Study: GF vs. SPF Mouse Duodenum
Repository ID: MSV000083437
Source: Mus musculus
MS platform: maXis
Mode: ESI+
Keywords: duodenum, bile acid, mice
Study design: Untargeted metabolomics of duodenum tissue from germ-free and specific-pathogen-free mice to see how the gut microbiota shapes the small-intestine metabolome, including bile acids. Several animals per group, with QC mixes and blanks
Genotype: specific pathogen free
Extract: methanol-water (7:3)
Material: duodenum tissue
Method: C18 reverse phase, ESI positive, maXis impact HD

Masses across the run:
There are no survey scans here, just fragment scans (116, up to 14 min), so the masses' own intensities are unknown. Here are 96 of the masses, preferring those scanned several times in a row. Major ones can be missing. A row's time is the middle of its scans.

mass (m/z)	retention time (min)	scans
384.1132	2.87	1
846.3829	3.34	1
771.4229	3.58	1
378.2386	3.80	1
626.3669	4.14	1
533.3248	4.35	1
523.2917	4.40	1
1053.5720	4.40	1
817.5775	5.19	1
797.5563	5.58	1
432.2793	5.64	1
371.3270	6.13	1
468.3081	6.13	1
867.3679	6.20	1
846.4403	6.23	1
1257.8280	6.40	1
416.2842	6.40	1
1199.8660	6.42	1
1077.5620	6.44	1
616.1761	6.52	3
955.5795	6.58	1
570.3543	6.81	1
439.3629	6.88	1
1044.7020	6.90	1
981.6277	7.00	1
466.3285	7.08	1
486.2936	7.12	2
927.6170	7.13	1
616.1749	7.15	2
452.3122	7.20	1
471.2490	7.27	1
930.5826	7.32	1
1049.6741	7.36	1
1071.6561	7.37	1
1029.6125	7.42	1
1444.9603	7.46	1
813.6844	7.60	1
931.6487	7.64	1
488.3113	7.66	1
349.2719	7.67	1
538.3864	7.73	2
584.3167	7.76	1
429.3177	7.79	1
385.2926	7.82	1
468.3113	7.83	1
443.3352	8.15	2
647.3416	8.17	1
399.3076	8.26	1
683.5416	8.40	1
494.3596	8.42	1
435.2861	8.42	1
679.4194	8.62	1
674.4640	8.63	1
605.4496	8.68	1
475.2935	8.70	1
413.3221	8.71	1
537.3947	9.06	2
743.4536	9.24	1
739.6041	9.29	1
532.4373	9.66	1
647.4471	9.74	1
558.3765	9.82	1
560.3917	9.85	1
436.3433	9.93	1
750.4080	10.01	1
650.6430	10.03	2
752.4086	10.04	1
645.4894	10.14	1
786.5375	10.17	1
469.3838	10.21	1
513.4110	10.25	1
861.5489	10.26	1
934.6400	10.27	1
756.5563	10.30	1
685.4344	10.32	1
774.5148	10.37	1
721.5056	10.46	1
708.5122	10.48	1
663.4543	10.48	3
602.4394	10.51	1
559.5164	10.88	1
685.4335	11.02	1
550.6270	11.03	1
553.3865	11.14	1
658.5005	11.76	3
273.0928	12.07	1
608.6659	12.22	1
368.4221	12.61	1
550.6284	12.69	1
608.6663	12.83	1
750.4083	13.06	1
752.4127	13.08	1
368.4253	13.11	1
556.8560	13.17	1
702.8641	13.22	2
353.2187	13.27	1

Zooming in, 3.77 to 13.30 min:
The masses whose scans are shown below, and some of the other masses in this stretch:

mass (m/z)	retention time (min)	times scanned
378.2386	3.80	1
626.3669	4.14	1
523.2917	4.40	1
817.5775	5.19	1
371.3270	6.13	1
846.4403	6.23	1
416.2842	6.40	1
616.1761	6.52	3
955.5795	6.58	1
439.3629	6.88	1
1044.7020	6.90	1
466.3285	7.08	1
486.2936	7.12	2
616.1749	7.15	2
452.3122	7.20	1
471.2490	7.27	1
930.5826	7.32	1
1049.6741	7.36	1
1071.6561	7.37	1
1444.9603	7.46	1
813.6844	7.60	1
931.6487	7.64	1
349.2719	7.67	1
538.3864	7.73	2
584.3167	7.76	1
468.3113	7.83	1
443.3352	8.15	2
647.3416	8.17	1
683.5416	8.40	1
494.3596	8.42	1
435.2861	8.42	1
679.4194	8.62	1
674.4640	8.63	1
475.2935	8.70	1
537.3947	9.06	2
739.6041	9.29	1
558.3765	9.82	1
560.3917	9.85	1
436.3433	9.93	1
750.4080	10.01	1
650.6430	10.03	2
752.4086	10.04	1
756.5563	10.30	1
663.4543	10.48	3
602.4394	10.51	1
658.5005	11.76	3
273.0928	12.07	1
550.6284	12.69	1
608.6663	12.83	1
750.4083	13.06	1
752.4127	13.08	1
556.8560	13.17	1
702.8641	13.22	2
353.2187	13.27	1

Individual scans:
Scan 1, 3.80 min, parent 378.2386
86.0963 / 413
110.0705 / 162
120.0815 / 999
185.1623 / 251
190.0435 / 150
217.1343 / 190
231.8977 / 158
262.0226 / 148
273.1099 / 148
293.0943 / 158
Ion C20H32N3O4+, likely [M+H]+ of C20H31N3O4; structure open. Estimated probability 0.75.
Annotated peaks: 86.0963 = C5H12N+; 110.0705 = C5H8N3+; 120.0815 = C8H10N+; 217.1343 = C13H17N2O+

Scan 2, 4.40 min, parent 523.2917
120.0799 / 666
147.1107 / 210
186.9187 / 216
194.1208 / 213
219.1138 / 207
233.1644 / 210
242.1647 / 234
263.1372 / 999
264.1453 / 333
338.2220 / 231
No annotation.

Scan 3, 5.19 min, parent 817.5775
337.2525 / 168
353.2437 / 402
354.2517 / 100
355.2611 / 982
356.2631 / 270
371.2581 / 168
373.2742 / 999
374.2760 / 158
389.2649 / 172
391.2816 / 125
Composition C48H81O10+; not identified further.

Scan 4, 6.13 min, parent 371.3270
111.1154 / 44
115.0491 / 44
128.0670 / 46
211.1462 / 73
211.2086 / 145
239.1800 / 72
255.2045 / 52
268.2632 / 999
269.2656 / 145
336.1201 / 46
Composition C21H43N2O3+; not identified further. Estimated probability 0.95.
Annotated peaks: 268.2632 = C17H34NO+

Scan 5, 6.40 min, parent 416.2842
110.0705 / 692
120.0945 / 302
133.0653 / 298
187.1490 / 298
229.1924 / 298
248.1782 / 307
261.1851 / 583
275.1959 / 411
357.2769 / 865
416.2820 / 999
By mass alone: 110.0705 C5H8N3+. Often a marker: 110.0705 (histidine immonium); isomers are possible.

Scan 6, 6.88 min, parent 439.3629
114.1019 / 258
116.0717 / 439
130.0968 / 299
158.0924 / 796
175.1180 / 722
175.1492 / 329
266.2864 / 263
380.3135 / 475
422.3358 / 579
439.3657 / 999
Composition C24H47N4O3+; not identified further.

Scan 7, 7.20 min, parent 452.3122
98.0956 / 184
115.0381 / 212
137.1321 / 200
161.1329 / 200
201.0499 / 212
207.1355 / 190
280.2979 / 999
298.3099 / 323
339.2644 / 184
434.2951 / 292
By mass alone: 161.1329 C12H17+, 137.1321 C10H17+.

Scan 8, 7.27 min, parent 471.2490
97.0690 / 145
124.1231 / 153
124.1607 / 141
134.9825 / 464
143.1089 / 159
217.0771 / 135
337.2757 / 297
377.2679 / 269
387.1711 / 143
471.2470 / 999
Tentative composition C22H41NaO7P+. Another ion of the same compound would help confirm this.

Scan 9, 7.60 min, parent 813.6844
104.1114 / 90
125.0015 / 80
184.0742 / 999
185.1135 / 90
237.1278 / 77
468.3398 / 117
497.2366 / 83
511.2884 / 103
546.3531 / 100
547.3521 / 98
Lipid: SM 42:2;O2 (C47H93N2O6P, [M+H]+).
Annotated peaks: 184.0742 = C5H15NO4P+; 237.1278 = C17H17O+

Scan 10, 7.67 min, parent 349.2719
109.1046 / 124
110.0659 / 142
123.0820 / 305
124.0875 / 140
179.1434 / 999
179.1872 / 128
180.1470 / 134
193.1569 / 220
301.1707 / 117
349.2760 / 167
Not annotated.

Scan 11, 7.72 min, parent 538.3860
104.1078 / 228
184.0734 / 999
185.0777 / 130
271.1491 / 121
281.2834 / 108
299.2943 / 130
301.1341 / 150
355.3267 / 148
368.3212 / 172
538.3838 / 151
Level 3: LPC 19:0 | C27H56NO7P | [M+H]+.
Annotated peaks: 104.1078 = C5H14NO+; 184.0734 = C5H15NO4P+; 281.2834 = C19H37O+; 299.2943 = C19H39O2+; 538.3838 = C27H57NO7P+ precursor

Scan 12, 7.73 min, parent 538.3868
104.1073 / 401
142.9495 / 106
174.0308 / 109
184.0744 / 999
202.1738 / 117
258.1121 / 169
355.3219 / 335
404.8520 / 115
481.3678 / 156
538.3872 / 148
[M+H]+ of LPC 19:0, C27H56NO7P (rule-based lipid annotation).
Annotated peaks: 104.1073 = C5H14NO+; 174.0308 = C6H9NO3P+; 355.3219 = C22H43O3+; 538.3872 = C27H57NO7P+ precursor

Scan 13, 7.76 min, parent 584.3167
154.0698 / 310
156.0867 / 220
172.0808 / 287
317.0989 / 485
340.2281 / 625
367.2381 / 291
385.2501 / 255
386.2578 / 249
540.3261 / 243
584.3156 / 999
Mass differences fit CO2 to 540.3261.

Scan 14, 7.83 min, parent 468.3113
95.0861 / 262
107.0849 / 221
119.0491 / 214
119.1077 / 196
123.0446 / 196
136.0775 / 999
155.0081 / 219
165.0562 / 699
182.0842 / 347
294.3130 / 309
Composition C29H42NO4+; not identified further. Some main peaks are unassigned, so the spectrum may be mixed.

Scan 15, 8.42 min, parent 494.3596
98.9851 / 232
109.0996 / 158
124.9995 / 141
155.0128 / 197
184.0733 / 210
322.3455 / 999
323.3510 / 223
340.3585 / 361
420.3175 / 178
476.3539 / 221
Composition C25H53NO6P+; not identified further. Estimated probability 0.98. Class: Glycerophospholipids.
Annotated peaks: 98.9851 = H4O4P+; 124.9995 = C2H6O4P+; 184.0733 = C5H15NO4P+; 322.3455 = C22H44N+; 340.3585 = C22H46NO+

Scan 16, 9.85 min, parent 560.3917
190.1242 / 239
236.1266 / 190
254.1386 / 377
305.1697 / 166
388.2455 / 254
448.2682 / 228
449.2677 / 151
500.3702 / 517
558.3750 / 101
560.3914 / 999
Ion C31H55NNaO6+, likely [M+Na]+ of C31H55NO6; structure open. Estimated probability 0.79.
Annotated peaks: 236.1266 = C11H19NNaO3+; 254.1386 = C13H20NO4+; 388.2455 = C21H35NNaO4+; 448.2682 = C23H39NNaO6+; 500.3702 = C29H51NNaO4+ (loss of C2H4O2); 560.3914 = C31H55NNaO6+ precursor

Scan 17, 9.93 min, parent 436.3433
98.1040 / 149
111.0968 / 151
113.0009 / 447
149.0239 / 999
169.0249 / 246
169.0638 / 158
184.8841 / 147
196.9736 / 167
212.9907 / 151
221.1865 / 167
Tentative composition C26H46NO4+. This scan alone may not settle the call. Some main peaks are unassigned, so the spectrum may be mixed.

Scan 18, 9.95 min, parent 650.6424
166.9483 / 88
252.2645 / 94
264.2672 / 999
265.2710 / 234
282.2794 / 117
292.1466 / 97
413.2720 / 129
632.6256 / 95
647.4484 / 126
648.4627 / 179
Cer 18:1;O2/24:0, C42H83NO3, [M+H]+; ceramide by its class-specific fragments.
Annotated peaks: 282.2794 = C18H36NO+

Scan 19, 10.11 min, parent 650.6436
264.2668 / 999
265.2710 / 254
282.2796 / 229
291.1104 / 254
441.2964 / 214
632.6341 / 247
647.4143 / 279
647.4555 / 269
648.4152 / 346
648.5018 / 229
Level 3: Cer 18:1;O2/24:0 | C42H83NO3 | [M+H]+.
Annotated peaks: 282.2796 = C18H36NO+; 632.6341 = C42H82NO2+ (loss of H2O)

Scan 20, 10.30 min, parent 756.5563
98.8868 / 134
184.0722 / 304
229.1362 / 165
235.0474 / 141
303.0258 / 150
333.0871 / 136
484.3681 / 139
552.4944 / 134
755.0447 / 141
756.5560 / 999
[M+H]+ of PC 34:3, C42H78NO8P (rule-based lipid annotation).
Annotated peaks: 235.0474 = C11H9NO5+•; 303.0258 = C11H12O8P+; 333.0871 = C17H18O5P+; 756.5560 = C42H79NO8P+ precursor

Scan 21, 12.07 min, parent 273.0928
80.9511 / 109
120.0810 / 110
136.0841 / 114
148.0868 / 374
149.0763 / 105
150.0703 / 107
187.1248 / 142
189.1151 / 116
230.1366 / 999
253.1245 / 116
No confident match or formula.

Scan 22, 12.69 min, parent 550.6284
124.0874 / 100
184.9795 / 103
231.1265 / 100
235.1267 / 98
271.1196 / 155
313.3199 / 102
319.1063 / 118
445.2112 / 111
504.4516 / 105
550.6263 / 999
Tentative composition C38H80N+.

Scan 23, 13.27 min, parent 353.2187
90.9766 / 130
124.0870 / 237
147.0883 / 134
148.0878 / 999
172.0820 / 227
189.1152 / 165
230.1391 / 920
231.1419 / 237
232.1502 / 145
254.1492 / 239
By mass alone: 124.0870 C6H10N3+.

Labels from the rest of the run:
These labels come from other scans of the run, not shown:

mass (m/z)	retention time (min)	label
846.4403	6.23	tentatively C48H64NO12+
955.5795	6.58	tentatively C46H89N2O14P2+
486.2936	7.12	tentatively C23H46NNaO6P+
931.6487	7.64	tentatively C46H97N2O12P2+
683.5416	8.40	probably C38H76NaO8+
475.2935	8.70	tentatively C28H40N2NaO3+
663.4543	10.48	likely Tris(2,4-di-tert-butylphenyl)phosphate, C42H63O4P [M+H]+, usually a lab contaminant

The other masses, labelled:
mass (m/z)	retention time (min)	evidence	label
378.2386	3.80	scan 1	probably C20H31N3O4 [M+H]+
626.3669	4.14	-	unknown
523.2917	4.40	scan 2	unknown
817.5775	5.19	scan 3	probably C48H81O10+
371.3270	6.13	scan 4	C21H43N2O3+
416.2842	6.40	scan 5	unknown
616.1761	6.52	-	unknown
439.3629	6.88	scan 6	probably C24H47N4O3+
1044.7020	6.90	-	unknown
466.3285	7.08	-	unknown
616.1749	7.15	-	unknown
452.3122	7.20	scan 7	unknown
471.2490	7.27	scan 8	tentatively C22H41NaO7P+
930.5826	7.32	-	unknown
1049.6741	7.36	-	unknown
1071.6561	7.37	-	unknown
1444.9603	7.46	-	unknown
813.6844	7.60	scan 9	SM 42:2;O2, C47H93N2O6P [M+H]+
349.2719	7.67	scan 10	unknown
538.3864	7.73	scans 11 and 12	LPC 19:0, C27H56NO7P [M+H]+
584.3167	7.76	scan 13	unknown
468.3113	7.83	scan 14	probably C29H42NO4+ (the spectrum may be mixed)
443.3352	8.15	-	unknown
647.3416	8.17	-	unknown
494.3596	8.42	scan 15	C25H53NO6P+
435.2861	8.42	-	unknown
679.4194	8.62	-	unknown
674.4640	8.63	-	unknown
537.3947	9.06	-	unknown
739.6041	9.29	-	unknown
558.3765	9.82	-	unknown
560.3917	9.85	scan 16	probably C31H55NO6 [M+Na]+
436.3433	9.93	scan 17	tentatively C26H46NO4+ (the spectrum may be mixed)
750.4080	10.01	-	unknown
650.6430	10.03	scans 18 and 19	Cer 18:1;O2/24:0, C42H83NO3 [M+H]+
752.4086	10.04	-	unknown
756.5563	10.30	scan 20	PC 34:3, C42H78NO8P [M+H]+
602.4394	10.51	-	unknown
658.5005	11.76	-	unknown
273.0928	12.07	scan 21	unknown
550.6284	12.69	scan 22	tentatively C38H80N+
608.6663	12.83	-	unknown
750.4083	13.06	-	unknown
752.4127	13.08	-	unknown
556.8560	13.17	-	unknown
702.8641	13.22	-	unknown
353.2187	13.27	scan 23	unknown